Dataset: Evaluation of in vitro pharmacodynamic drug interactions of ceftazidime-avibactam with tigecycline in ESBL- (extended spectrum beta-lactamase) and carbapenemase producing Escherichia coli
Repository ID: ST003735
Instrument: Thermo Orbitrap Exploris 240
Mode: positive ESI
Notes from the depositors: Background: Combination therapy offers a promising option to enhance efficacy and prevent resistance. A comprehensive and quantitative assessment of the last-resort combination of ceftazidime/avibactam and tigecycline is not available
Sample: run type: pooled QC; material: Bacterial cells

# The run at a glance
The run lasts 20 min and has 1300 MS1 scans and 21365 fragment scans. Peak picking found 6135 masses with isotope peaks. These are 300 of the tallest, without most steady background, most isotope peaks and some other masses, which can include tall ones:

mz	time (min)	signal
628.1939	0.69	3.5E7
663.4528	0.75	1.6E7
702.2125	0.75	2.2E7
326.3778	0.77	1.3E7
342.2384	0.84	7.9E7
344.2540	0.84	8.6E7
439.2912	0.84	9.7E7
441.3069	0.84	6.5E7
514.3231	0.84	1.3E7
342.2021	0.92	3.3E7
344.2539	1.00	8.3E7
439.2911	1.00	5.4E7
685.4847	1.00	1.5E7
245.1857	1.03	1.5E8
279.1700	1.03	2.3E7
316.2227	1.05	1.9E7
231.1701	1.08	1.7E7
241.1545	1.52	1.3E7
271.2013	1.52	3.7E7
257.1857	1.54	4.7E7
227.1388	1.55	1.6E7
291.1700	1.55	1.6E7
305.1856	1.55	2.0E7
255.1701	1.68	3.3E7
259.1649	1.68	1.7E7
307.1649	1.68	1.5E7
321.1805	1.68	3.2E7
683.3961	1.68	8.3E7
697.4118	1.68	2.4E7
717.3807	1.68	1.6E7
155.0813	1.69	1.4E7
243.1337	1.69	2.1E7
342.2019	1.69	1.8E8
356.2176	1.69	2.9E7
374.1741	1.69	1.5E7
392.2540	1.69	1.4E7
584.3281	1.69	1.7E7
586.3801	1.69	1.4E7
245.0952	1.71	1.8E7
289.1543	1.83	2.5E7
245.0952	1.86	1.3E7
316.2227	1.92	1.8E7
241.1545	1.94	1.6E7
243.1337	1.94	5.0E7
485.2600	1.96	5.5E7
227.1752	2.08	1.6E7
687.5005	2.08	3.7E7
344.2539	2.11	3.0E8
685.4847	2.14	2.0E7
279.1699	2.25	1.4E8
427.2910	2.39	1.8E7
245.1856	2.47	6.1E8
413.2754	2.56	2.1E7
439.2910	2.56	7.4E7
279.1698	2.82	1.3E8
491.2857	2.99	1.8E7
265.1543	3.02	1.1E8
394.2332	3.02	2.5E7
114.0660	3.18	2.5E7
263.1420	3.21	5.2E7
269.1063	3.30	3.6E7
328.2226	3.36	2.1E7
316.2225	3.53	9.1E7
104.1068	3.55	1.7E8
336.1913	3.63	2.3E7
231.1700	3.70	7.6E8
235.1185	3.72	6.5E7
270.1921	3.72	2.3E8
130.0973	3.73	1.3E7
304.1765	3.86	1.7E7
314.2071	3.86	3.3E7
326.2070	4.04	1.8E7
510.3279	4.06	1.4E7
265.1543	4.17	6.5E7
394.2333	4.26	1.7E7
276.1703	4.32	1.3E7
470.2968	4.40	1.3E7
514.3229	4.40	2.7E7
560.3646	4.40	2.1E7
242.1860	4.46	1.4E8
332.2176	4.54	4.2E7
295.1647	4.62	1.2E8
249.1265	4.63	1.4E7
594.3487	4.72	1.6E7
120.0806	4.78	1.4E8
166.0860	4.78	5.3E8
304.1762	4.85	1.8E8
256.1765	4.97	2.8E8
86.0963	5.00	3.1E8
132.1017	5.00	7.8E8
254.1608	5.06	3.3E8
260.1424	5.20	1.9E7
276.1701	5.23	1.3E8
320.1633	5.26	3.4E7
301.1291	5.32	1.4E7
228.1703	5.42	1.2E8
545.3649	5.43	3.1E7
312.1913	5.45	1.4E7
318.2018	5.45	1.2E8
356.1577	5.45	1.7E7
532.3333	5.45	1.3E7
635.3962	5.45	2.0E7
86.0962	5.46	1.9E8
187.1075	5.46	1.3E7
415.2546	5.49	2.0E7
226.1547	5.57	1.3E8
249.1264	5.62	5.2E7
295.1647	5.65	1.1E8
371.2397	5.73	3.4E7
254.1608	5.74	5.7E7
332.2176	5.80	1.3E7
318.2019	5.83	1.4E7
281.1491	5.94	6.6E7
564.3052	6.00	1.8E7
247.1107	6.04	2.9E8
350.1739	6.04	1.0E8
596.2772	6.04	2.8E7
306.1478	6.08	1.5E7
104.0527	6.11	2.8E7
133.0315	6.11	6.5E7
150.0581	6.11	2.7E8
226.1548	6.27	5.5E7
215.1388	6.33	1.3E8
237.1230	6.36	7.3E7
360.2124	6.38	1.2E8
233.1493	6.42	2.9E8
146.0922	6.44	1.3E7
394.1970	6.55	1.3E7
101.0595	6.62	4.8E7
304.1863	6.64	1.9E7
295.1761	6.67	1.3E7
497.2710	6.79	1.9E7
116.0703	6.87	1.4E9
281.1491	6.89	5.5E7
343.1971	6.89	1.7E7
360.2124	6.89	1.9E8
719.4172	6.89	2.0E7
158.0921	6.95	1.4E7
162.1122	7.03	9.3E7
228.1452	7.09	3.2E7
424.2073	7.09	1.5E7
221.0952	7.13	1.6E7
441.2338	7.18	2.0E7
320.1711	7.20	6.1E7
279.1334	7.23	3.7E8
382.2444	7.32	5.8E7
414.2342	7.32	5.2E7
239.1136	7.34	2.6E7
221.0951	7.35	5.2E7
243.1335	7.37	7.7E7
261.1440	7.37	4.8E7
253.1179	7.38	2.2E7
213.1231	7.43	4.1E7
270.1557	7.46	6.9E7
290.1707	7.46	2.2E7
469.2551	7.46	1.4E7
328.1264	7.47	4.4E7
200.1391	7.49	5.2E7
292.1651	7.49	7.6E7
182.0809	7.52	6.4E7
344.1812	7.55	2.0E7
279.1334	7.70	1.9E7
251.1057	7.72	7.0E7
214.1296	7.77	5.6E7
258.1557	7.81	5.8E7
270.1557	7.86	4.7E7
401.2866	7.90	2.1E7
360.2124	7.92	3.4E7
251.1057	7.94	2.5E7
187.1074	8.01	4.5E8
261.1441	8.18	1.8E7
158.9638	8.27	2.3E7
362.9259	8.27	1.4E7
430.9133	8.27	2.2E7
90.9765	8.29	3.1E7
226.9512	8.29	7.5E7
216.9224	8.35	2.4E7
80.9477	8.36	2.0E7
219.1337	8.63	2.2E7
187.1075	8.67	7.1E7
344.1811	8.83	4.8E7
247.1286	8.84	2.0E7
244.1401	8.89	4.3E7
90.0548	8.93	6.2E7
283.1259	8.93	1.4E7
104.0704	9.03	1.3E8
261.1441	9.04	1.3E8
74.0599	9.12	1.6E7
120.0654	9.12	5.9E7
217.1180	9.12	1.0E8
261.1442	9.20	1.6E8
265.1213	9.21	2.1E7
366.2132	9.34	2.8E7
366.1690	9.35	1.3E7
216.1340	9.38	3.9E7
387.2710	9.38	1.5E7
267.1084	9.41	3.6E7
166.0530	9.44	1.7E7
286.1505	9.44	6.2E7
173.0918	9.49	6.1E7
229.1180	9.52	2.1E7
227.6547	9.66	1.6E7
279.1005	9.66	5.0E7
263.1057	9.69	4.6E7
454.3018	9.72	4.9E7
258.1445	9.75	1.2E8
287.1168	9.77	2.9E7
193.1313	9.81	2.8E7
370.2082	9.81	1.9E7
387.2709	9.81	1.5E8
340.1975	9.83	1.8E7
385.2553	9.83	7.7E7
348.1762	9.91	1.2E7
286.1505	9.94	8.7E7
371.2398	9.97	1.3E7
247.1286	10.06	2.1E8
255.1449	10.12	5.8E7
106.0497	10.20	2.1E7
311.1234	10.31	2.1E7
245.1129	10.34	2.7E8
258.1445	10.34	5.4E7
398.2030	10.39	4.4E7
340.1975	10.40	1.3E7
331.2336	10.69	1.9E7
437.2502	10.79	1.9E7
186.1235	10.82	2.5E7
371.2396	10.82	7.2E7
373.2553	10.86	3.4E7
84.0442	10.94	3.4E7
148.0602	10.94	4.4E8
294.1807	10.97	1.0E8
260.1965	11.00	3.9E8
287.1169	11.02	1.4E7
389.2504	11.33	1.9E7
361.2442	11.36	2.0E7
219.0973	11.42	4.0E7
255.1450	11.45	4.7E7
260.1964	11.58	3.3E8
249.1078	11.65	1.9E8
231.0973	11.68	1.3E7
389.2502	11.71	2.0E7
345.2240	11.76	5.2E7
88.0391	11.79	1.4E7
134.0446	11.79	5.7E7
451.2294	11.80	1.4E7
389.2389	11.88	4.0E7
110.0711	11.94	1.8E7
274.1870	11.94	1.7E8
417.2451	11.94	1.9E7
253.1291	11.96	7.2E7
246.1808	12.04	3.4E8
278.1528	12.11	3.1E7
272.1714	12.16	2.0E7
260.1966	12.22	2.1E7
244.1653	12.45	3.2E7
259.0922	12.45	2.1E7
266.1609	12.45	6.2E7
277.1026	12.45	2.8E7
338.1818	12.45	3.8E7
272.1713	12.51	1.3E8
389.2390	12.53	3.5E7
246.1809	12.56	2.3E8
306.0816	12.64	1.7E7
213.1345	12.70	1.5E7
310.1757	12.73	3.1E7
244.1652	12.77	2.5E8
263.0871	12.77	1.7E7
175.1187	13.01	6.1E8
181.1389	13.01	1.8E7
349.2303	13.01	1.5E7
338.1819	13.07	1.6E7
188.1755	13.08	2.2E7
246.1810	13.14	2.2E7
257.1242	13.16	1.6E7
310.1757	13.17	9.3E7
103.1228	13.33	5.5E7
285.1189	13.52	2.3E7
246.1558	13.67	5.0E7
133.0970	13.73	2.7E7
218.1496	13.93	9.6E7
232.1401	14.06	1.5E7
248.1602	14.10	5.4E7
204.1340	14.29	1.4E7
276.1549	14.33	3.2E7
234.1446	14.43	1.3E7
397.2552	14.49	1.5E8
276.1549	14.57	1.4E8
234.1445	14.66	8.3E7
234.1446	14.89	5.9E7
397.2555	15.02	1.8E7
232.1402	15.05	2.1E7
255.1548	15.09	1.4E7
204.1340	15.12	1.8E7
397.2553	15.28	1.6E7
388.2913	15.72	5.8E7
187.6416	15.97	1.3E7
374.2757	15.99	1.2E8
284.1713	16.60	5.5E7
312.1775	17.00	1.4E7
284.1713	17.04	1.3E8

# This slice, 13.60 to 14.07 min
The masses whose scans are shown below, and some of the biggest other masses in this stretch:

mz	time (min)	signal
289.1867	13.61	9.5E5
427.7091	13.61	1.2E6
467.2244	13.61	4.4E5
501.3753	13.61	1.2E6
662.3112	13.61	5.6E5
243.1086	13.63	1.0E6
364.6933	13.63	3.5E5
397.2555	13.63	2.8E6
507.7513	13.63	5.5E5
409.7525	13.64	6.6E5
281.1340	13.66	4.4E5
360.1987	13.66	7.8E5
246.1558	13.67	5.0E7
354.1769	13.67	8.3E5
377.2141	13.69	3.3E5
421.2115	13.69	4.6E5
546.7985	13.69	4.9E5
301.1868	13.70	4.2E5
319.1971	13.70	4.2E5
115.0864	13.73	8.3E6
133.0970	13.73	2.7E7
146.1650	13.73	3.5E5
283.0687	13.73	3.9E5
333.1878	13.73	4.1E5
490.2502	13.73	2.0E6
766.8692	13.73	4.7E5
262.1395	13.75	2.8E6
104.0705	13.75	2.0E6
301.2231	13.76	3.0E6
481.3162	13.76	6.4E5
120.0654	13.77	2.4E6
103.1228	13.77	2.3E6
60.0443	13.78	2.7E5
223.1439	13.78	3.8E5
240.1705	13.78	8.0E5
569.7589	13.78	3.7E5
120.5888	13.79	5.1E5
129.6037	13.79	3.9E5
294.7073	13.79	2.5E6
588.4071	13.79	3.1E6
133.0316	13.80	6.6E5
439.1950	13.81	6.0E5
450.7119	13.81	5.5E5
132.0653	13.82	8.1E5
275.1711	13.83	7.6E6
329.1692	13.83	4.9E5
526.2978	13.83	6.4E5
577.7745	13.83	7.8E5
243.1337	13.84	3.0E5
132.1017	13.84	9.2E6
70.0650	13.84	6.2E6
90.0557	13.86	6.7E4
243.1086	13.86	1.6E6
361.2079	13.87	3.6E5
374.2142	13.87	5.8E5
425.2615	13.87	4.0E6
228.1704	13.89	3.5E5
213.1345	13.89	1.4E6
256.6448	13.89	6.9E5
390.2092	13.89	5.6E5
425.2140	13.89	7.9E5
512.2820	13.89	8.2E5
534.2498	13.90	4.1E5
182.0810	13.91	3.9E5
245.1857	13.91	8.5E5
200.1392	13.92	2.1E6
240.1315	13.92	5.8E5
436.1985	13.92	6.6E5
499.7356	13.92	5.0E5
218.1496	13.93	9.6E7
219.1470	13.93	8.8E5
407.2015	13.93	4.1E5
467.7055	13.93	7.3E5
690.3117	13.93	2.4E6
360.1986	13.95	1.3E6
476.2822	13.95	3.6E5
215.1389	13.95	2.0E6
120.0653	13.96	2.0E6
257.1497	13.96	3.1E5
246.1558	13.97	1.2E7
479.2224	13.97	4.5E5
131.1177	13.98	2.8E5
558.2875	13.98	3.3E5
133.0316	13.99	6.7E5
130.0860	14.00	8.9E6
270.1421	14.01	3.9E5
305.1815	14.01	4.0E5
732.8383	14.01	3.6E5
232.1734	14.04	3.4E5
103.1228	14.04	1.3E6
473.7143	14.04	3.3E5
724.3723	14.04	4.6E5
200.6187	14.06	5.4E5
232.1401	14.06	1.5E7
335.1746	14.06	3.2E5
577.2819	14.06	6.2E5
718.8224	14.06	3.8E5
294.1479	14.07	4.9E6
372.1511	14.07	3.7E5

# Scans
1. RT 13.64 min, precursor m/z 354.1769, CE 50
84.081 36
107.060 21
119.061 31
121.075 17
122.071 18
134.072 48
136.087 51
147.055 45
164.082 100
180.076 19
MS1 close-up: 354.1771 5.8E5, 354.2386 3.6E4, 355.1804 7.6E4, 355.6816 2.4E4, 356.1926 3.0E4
Likely formula C15H23N5O5 ([M+H]+, ion C15H24N5O5+).
Fragment ions: m/z 84.081 C5H10N+ | m/z 107.060 C6H7N2+ | m/z 119.061 C7H7N2+ | m/z 121.075 C7H9N2+ | m/z 122.071 C6H8N3+ | m/z 134.072 C7H8N3+ | m/z 136.087 C7H10N3+ | m/z 147.055 C8H7N2O+ | m/z 164.082 C8H10N3O+ | m/z 180.076 C8H10N3O2+

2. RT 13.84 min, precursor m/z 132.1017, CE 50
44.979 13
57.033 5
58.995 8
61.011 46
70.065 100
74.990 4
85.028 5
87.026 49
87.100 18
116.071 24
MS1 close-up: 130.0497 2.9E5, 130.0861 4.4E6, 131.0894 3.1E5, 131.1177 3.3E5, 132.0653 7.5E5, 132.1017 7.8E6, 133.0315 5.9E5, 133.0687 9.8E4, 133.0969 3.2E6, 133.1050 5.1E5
Likely formula C6H13NO2 ([M+H]+, ion C6H14NO2+). Some main peaks are unassigned, so the spectrum may be mixed.

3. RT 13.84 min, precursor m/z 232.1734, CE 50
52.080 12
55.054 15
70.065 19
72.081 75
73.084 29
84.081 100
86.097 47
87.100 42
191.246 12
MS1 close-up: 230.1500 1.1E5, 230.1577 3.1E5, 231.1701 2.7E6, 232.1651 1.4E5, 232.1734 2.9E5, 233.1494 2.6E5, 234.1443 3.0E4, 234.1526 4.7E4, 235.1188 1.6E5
Tentatively ValylIsoleucine, CCC(C)C(NC(=O)C(N)C(C)C)C(=O)O or a related isomer (C11H22N2O3, [M+H]+). What was isolated is the M+1 isotope of that ion.

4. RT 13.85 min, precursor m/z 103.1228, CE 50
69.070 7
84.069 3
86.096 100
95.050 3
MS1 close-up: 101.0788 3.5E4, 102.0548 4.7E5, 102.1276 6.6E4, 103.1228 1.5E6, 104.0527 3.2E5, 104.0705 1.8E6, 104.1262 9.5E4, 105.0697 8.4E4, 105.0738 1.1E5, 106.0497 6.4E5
Likely Cadaverine, NCCCCCN (C5H14N2, [M+H]+). Class: Organonitrogen compounds.
Candidates for C5H14N2 [M+H]+, with the chance of each: Cadaverine, NCCCCCN: 86% | not listed: 14%
Fragment ions: m/z 86.096 C5H12N+

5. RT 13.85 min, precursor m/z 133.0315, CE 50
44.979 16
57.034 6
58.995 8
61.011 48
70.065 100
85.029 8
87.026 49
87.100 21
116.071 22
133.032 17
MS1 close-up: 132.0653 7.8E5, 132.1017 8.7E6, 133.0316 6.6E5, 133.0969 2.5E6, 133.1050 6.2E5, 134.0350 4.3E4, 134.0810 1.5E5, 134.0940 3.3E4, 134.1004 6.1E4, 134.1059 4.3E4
Mass differences fit CH2O2 to 87.026. Small ions: 85.029 C4H5O2+, 57.034 C3H5O+. The spectrum may be mixed.

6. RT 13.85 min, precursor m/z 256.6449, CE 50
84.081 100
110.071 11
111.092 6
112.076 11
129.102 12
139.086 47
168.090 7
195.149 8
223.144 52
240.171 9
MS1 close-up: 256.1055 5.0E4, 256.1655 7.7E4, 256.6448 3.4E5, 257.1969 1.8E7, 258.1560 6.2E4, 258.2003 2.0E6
Unassigned.

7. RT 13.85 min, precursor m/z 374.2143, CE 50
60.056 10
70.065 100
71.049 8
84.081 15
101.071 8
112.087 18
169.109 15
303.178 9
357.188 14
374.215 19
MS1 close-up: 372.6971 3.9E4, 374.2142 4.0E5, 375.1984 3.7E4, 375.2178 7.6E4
Likely formula C14H27N7O5 ([M+H]+, ion C14H28N7O5+).
Fragment ions: m/z 70.065 C4H8N+ | m/z 71.049 C4H7O+ | m/z 84.081 C5H10N+ | m/z 101.071 C4H9N2O+ | m/z 112.087 C5H10N3+ | m/z 169.109 C7H13N4O+ | m/z 303.178 C11H23N6O4+ | m/z 357.188 C14H25N6O5+ | m/z 374.215 C14H28N7O5+ (precursor)

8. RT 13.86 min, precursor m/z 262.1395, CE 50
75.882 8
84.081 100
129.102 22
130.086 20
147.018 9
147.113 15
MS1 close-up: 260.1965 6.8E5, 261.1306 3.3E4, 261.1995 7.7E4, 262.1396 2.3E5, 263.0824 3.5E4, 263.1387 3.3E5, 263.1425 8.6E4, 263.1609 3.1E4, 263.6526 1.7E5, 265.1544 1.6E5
Small ions: 147.113 C6H15N2O2+, 130.086 C6H12NO2+, 129.102 C6H13N2O+, 84.081 C5H10N+. Possible markers: 84.081 (lysine or pipecolate immonium). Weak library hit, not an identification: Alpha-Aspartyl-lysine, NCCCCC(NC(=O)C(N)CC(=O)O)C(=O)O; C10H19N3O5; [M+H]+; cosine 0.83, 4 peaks.

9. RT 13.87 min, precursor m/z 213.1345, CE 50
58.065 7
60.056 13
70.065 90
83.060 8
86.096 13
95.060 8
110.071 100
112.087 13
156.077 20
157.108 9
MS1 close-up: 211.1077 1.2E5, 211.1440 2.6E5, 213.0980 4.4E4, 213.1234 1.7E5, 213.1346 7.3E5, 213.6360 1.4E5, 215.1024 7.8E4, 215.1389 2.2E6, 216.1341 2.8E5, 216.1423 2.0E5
Likely formula C9H16N4O2 ([M+H]+, ion C9H17N4O2+). Class: Carboxylic acids and derivatives.
Fragment ions: m/z 58.065 C3H8N+ | m/z 70.065 C4H8N+ | m/z 83.060 C4H7N2+ | m/z 86.096 C5H12N+ | m/z 95.060 C5H7N2+ | m/z 110.071 C5H8N3+ | m/z 112.087 C5H10N3+ | m/z 156.077 C6H10N3O2+ | m/z 157.108 C6H13N4O+

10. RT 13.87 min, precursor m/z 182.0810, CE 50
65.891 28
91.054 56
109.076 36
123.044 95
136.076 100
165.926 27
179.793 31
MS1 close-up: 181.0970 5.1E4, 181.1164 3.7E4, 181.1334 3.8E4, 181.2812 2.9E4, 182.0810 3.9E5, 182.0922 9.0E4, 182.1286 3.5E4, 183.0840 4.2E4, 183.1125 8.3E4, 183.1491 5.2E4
Likely Tyrosine, NC(Cc1ccc(O)cc1)C(=O)O (C9H11NO3, [M+H]+).
Candidates for C9H11NO3 [M+H]+, with the chance of each: Tyrosine, NC(Cc1ccc(O)cc1)C(=O)O: 87% | not listed: 13%
Fragment ions: m/z 91.054 C7H7+ benzyl/tropylium | m/z 123.044 C7H7O2+ | m/z 136.076 C8H10NO+ tyrosine immonium

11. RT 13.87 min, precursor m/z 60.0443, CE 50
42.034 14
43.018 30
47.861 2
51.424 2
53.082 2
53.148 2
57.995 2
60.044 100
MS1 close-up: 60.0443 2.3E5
The ion is C2H6NO+.
Fragment ions: m/z 42.034 C2H4N+ | m/z 43.018 C2H3O+ | m/z 60.044 C2H6NO+ (precursor)

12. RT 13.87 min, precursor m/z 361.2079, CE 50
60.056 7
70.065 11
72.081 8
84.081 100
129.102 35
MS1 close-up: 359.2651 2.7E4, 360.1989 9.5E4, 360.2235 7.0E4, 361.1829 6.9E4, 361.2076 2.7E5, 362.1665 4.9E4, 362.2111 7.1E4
Tentatively Lys-Val-Asp, CC(C)C(NC(=O)C(N)CCCCN)C(=O)NC(CC(=O)O)C(=O)O or a related isomer (C15H28N4O6, [M+H]+).
Candidates for C15H28N4O6 [M+H]+, with the chance of each: Lys-Val-Asp, CC(C)C(NC(=O)C(N)CCCCN)C(=O)NC(CC(=O)O)C(=O)O: 31% | not listed: 69%
Fragment ions: m/z 70.065 C4H8N+ | m/z 72.081 C4H10N+ | m/z 84.081 C5H10N+ | m/z 129.102 C6H13N2O+

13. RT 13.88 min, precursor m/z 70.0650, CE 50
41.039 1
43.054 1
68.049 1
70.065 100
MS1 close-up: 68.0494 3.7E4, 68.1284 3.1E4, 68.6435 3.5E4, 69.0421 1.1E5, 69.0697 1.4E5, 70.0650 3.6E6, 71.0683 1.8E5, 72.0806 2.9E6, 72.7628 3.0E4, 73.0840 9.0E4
The ion is C4H8N+.
Fragment ions: m/z 41.039 C3H5+ | m/z 43.054 C3H7+ | m/z 70.065 C4H8N+ (precursor)

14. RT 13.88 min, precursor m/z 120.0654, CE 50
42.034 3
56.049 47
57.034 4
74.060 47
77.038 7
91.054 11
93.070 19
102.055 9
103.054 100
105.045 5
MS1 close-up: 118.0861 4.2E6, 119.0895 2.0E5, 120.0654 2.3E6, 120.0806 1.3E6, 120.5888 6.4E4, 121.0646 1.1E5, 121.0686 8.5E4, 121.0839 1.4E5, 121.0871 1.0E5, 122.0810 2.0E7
The ion is C4H10NO3+.

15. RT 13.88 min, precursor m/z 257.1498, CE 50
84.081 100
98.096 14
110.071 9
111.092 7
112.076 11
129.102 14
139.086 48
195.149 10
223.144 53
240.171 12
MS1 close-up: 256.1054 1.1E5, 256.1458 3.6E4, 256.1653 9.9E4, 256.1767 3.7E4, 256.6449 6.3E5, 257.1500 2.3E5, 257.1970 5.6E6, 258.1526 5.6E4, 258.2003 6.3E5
The ion is C12H21N2O4+. This scan alone may not settle the call. The spectrum may be mixed.
Candidates for C12H20N2O4 [M+H]+, with the chance of each: CCC(C)C(NC(=O)CN1CCCC1=O)C(=O)O: 9% | CC(C)CC(NC(=O)C1CCCN1C=O)C(=O)O (in silico): 5% | CCC(C)C(NC(=O)C1CCCN1C=O)C(=O)O (in silico): 5% | CC(C)CC(NC(=O)CN1CCCC1=O)C(=O)O: 3% | not listed: 78%
Fragment ions: m/z 84.081 C5H10N+ | m/z 98.096 C6H12N+ | m/z 111.092 C6H11N2+ | m/z 112.076 C6H10NO+ | m/z 129.102 C6H13N2O+ | m/z 139.086 C7H11N2O+ | m/z 195.149 C11H19N2O+

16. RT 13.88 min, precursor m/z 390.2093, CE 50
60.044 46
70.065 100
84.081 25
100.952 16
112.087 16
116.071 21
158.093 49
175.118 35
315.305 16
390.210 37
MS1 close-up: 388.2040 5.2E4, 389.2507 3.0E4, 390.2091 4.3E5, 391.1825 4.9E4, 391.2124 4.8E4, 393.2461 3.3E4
Likely formula C14H27N7O6 ([M+H]+, ion C14H28N7O6+). Class: Polypeptides.
Fragment ions: m/z 60.044 C2H6NO+ | m/z 70.065 C4H8N+ | m/z 84.081 C5H10N+ | m/z 112.087 C5H10N3+ | m/z 116.071 C5H10NO2+ | m/z 158.093 C6H12N3O2+ | m/z 175.118 C6H15N4O2+ | m/z 390.210 C14H28N7O6+ (precursor)

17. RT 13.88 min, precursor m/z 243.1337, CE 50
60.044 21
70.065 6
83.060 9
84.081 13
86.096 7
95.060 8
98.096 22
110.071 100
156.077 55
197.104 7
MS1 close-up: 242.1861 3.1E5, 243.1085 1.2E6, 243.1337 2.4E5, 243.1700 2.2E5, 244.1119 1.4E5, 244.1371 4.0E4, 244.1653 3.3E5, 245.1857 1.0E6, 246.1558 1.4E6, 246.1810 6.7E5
The ion is C11H19N2O4+. This scan alone may not settle the call. The spectrum may be mixed.

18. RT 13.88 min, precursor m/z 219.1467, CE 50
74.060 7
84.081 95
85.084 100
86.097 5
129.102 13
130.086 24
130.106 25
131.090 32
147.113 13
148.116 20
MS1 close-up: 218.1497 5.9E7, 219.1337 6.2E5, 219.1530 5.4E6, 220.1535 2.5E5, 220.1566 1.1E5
Small ions: 147.113 C6H15N2O2+, 130.086 C6H12NO2+, 129.102 C6H13N2O+, 84.081 C5H10N+, 74.060 C3H8NO+. Possible markers: 84.081 (lysine or pipecolate immonium). The spectrum may be mixed.

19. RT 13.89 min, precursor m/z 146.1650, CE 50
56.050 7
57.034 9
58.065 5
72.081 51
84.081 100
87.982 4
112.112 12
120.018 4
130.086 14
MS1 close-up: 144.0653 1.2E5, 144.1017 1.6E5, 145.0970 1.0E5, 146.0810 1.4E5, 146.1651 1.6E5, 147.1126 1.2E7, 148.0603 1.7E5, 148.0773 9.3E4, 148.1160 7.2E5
spermidine, NCCCCNCCCN; C7H19N3, [M+H]+. No standard was run. Some main peaks are unassigned, so the spectrum may be mixed.

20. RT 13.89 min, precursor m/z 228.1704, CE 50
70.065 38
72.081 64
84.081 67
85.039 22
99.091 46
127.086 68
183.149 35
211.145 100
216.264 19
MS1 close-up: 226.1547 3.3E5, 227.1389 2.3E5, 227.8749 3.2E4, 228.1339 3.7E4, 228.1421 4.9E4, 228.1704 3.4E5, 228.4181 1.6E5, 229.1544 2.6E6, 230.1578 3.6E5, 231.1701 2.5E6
The ion is C11H22N3O2+.
Fragment ions: m/z 70.065 C4H8N+ | m/z 72.081 C4H10N+ | m/z 84.081 C5H10N+ | m/z 85.039 C3H5N2O+ | m/z 99.091 C5H11N2+ | m/z 127.086 C6H11N2O+ | m/z 183.149 C10H19N2O+

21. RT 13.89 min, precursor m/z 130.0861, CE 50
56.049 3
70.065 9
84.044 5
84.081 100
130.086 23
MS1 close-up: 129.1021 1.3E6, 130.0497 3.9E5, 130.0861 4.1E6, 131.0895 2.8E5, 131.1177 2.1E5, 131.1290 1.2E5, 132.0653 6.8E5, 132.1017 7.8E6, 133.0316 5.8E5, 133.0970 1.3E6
[M+H]+ of C6H11NO2; best candidate, uncertain: Pipecolic acid, O=C(O)C1CCCCN1. Class: Carboxylic acids and derivatives.
Candidates for C6H11NO2 [M+H]+, with the chance of each: Pipecolic acid, O=C(O)C1CCCCN1: 54% | not listed: 46%
Fragment ions: m/z 70.065 C4H8N+ | m/z 84.044 C4H6NO+ | m/z 84.081 C5H10N+ | m/z 130.086 C6H12NO2+ (precursor)

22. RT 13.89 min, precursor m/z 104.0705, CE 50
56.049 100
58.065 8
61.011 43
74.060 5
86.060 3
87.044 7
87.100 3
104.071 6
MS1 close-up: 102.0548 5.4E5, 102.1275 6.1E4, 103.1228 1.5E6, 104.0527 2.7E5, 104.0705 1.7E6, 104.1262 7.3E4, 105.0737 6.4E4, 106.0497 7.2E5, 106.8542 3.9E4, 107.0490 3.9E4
Likely formula C4H9NO2 ([M+H]+, ion C4H10NO2+).
Candidates for C4H9NO2 [M+H]+, with the chance of each: (3-aminooxetan-3-yl)methanol, NC1(CO)COC1: 11% | not listed: 89%
Fragment ions: m/z 56.049 C3H6N+ | m/z 58.065 C3H8N+ | m/z 74.060 C3H8NO+ | m/z 87.044 C4H7O2+ | m/z 104.071 C4H10NO2+ (precursor)

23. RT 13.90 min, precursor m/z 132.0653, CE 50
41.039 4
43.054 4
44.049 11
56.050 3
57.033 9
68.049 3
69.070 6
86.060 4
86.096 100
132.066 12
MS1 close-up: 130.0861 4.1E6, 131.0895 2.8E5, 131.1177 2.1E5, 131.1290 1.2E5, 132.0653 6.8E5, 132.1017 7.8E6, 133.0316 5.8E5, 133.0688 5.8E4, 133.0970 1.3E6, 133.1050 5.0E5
The ion is C5H10NO3+. Some main peaks are unassigned, so the spectrum may be mixed. The spectrum may be mixed.

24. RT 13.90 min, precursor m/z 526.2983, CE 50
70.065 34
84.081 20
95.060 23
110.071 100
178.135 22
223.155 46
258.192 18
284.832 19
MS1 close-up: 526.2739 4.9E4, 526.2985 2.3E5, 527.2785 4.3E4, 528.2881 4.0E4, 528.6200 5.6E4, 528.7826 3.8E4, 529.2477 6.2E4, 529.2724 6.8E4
Tentative composition C23H40N7O7+. Class: Polypeptides.
Fragment ions: m/z 70.065 C4H8N+ | m/z 84.081 C5H10N+ | m/z 95.060 C5H7N2+ | m/z 110.071 C5H8N3+ | m/z 223.155 C11H19N4O+ | m/z 258.192 C11H24N5O2+

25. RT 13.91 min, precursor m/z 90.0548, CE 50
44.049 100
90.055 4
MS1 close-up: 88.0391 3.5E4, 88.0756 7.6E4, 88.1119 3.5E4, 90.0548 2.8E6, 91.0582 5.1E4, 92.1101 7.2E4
[M+H]+ of C3H7NO2; best candidate, uncertain: Alanine, CC(N)C(=O)O.
Candidates for C3H7NO2 [M+H]+, with the chance of each: Alanine, CC(N)C(=O)O: 51% | Sarcosine, CNCC(=O)O: 13% | not listed: 36%
Fragment ions: m/z 44.049 C2H6N+ | m/z 90.055 C3H8NO2+ (precursor)

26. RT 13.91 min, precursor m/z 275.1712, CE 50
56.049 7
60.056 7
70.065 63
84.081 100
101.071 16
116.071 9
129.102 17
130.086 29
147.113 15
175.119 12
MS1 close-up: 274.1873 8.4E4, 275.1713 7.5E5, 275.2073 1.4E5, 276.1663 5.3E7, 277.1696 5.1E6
Small ions: 147.113 C6H15N2O2+, 130.086 C6H12NO2+, 129.102 C6H13N2O+, 116.071 C5H10NO2+, 101.071 C4H9N2O+, 84.081 C5H10N+, 70.065 C4H8N+, 56.049 C3H6N+. Possible markers: 84.081 (lysine or pipecolate immonium), 70.065 (proline immonium). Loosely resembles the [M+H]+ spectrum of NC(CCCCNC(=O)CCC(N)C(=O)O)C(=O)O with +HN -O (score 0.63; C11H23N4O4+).

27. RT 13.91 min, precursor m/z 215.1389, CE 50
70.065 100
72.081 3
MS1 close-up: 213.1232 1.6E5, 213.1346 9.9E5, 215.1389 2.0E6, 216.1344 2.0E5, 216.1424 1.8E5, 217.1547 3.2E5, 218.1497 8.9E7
[M+H]+ of C10H18N2O3; probably H-Pro-Val-OH, CC(C)C(NC(=O)C1CCCN1)C(=O)O or a near isomer.
Fragment ions: m/z 70.065 C4H8N+

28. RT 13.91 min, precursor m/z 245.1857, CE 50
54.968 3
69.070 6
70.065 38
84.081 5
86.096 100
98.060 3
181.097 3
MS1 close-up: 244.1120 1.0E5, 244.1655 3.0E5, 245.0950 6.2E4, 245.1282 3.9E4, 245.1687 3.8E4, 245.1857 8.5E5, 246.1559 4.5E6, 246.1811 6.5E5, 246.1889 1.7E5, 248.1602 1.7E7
Tentatively H-Leu-Ile-OH, CCC(C)C(NC(=O)C(N)CC(C)C)C(=O)O or a related isomer (C12H24N2O3, [M+H]+).
Fragment ions: m/z 69.070 C5H9+ | m/z 70.065 C4H8N+ | m/z 84.081 C5H10N+ | m/z 86.096 C5H12N+

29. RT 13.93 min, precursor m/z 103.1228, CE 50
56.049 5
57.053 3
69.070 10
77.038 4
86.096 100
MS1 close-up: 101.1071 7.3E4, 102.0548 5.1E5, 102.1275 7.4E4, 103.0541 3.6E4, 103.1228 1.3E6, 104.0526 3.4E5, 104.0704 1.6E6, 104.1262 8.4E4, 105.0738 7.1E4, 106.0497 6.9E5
Likely Cadaverine, NCCCCCN (C5H14N2, [M+H]+). Class: Organonitrogen compounds.
Candidates for C5H14N2 [M+H]+, with the chance of each: Cadaverine, NCCCCCN: 86% | not listed: 14%
Fragment ions: m/z 56.049 C3H6N+ | m/z 86.096 C5H12N+

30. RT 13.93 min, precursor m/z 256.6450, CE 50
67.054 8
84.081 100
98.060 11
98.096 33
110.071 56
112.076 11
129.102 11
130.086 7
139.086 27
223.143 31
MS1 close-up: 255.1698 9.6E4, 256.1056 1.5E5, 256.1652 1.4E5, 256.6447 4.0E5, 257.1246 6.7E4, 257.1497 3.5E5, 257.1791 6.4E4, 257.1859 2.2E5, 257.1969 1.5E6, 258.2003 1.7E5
Unassigned.

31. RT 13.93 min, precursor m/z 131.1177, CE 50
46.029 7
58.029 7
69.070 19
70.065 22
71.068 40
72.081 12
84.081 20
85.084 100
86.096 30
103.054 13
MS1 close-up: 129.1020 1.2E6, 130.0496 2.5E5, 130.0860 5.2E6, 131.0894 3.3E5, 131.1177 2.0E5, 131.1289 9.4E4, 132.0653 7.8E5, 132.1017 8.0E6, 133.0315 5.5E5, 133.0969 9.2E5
The ion is C6H15N2O+. Some main peaks are unassigned, so the spectrum may be mixed. The spectrum may be mixed.

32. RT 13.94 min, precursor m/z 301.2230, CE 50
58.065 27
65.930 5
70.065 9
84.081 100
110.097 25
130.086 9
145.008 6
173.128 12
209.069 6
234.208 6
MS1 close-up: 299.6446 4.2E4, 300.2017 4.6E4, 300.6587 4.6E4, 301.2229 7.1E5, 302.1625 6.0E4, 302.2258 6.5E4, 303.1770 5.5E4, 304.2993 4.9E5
Likely formula C14H28N4O3 ([M+H]+, ion C14H29N4O3+).
Fragment ions: m/z 58.065 C3H8N+ | m/z 70.065 C4H8N+ | m/z 84.081 C5H10N+ | m/z 110.097 C7H12N+ | m/z 130.086 C6H12NO2+ | m/z 173.128 C8H17N2O2+

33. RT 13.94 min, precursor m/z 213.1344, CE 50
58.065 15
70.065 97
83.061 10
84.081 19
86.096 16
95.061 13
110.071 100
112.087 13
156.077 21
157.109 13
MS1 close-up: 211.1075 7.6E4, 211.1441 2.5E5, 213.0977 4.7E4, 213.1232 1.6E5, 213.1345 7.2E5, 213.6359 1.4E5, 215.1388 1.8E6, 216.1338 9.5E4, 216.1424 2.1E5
Likely formula C9H16N4O2 ([M+H]+, ion C9H17N4O2+).
Fragment ions: m/z 58.065 C3H8N+ | m/z 70.065 C4H8N+ | m/z 83.061 C4H7N2+ | m/z 84.081 C5H10N+ | m/z 86.096 C5H12N+ | m/z 95.061 C5H7N2+ | m/z 110.071 C5H8N3+ | m/z 112.087 C5H10N3+ | m/z 156.077 C6H10N3O2+ | m/z 157.109 C6H13N4O+

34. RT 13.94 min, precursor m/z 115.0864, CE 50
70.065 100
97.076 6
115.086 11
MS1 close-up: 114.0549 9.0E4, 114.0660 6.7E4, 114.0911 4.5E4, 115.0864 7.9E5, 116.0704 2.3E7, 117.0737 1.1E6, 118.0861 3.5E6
The ion is C5H11N2O+.
Fragment ions: m/z 70.065 C4H8N+ | m/z 97.076 C5H9N2+ | m/z 115.086 C5H11N2O+ (precursor)

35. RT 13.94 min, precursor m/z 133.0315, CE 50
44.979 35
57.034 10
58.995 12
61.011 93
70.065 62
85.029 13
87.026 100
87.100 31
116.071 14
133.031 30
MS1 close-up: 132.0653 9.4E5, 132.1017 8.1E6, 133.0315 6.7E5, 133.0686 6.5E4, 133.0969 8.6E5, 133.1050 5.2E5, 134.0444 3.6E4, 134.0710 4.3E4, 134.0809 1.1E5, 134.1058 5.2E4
Mass differences fit CH2O2 to 87.026. Small ions: 85.029 C4H5O2+, 57.034 C3H5O+. The spectrum may be mixed.

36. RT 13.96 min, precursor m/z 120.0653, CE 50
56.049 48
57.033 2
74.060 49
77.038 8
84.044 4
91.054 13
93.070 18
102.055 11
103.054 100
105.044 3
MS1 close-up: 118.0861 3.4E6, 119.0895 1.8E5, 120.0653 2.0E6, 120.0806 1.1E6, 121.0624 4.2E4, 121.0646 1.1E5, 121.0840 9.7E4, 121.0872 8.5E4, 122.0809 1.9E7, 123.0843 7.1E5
The ion is C4H10NO3+.

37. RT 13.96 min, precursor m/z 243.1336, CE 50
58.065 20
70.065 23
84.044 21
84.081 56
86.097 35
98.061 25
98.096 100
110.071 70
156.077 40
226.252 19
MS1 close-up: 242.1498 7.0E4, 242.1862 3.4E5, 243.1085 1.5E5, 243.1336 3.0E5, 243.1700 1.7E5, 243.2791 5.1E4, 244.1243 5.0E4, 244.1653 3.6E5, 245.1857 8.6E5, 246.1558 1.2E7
The ion is C11H19N2O4+. This scan alone may not settle the call. The spectrum may be mixed.
Fragment ions: m/z 58.065 C3H8N+ | m/z 70.065 C4H8N+ | m/z 84.044 C4H6NO+ | m/z 84.081 C5H10N+ | m/z 86.097 C5H12N+ | m/z 98.061 C5H8NO+ | m/z 98.096 C6H12N+

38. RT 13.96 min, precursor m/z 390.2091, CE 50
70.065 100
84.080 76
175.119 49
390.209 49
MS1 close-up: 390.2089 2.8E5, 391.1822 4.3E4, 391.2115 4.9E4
Likely formula C14H27N7O6 ([M+H]+, ion C14H28N7O6+). This scan alone may not settle the call.
Fragment ions: m/z 70.065 C4H8N+ | m/z 84.080 C5H10N+ | m/z 175.119 C6H15N4O2+ | m/z 390.209 C14H28N7O6+ (precursor)

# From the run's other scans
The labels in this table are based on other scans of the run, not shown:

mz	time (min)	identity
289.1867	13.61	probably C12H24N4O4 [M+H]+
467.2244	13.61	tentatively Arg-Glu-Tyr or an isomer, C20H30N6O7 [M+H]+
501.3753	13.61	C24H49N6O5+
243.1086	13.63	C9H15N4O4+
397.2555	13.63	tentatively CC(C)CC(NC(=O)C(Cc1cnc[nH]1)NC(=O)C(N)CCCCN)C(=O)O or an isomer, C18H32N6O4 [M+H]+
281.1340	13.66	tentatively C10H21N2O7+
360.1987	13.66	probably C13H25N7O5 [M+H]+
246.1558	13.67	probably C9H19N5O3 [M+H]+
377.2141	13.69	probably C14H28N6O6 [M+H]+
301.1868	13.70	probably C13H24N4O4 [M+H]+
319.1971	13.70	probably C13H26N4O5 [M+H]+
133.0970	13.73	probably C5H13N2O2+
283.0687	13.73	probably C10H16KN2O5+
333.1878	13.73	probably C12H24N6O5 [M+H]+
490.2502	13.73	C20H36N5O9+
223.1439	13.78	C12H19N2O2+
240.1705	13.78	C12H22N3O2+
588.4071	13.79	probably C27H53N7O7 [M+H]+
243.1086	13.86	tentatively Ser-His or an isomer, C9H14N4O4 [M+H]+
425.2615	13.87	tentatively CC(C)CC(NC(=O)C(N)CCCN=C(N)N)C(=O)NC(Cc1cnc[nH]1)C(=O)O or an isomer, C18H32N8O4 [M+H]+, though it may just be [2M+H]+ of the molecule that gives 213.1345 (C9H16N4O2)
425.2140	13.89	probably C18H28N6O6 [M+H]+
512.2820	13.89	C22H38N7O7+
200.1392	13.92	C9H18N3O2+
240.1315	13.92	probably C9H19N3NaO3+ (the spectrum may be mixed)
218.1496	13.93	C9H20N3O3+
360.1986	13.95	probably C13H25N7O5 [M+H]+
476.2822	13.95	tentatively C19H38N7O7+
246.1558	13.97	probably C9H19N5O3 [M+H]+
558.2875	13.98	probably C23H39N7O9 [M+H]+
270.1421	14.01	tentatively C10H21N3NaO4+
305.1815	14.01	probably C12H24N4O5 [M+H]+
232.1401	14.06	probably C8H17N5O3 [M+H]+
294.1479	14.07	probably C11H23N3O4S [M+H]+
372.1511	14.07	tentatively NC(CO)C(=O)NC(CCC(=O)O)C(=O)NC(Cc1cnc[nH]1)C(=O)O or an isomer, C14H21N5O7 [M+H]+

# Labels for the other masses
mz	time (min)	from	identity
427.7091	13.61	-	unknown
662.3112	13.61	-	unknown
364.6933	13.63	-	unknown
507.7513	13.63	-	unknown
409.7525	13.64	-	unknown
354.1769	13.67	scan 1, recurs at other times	probably C15H23N5O5 [M+H]+ (perhaps background, or a peak's tail)
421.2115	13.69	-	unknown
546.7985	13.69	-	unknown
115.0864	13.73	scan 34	C5H11N2O+
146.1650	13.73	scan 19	likely spermidine, C7H19N3 [M+H]+ (the spectrum may be mixed)
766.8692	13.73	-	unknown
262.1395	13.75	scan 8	unknown
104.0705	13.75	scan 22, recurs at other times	probably C4H9NO2 [M+H]+ (perhaps background, or a peak's tail)
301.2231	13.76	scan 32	probably C14H28N4O3 [M+H]+
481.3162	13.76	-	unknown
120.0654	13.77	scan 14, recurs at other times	probably C4H10NO3+ (perhaps background, or a peak's tail)
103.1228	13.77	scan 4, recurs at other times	likely Cadaverine, C5H14N2 [M+H]+ (perhaps background, or a peak's tail)
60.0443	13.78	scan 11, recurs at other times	C2H6NO+ (perhaps background, or a peak's tail)
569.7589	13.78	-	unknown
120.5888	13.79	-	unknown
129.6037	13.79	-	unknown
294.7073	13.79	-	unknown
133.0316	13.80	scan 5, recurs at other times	unknown (perhaps background, or a peak's tail)
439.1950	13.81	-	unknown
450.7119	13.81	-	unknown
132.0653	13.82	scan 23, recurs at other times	probably C5H10NO3+ (the spectrum may be mixed) (perhaps background, or a peak's tail)
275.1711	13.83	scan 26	unknown
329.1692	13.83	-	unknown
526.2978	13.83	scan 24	tentatively C23H40N7O7+
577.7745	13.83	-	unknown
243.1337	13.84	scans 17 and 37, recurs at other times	probably C11H19N2O4+ (the spectrum may be mixed) (perhaps background, or a peak's tail)
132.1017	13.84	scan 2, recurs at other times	probably C6H13NO2 [M+H]+ (the spectrum may be mixed) (perhaps background, or a peak's tail)
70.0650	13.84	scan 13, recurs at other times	C4H8N+ (perhaps background, or a peak's tail)
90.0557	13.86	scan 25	tentatively Alanine, C3H7NO2 [M+H]+
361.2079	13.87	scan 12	tentatively Lys-Val-Asp or an isomer, C15H28N4O6 [M+H]+
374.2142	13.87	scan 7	probably C14H27N7O5 [M+H]+
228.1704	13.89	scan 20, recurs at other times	C11H22N3O2+ (perhaps background, or a peak's tail)
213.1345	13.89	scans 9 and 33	probably C9H16N4O2 [M+H]+
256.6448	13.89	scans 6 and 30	unknown
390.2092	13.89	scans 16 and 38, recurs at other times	probably C14H27N7O6 [M+H]+ (perhaps background, or a peak's tail)
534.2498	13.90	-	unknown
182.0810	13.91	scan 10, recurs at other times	likely Tyrosine, C9H11NO3 [M+H]+ (perhaps background, or a peak's tail)
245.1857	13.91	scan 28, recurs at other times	tentatively H-Leu-Ile-OH or an isomer, C12H24N2O3 [M+H]+ (perhaps background, or a peak's tail)
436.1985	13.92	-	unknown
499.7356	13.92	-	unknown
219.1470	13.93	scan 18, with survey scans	probably an isotope peak of 218.1496
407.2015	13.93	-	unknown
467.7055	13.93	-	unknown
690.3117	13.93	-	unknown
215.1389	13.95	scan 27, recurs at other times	likely H-Pro-Val-OH or an isomer, C10H18N2O3 [M+H]+ (perhaps background, or a peak's tail)
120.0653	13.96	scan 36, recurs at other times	probably C4H10NO3+ (perhaps background, or a peak's tail)
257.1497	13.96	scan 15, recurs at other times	probably C12H21N2O4+ (the spectrum may be mixed) (perhaps background, or a peak's tail)
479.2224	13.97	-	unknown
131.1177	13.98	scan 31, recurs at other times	probably C6H15N2O+ (the spectrum may be mixed) (perhaps background, or a peak's tail)
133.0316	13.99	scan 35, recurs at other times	unknown (perhaps background, or a peak's tail)
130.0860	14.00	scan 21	tentatively Pipecolic acid, C6H11NO2 [M+H]+
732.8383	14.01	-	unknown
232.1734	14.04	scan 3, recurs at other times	perhaps an isotope peak of C11H23N2O3+ (perhaps background, or a peak's tail)
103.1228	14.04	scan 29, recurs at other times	likely Cadaverine, C5H14N2 [M+H]+ (perhaps background, or a peak's tail)
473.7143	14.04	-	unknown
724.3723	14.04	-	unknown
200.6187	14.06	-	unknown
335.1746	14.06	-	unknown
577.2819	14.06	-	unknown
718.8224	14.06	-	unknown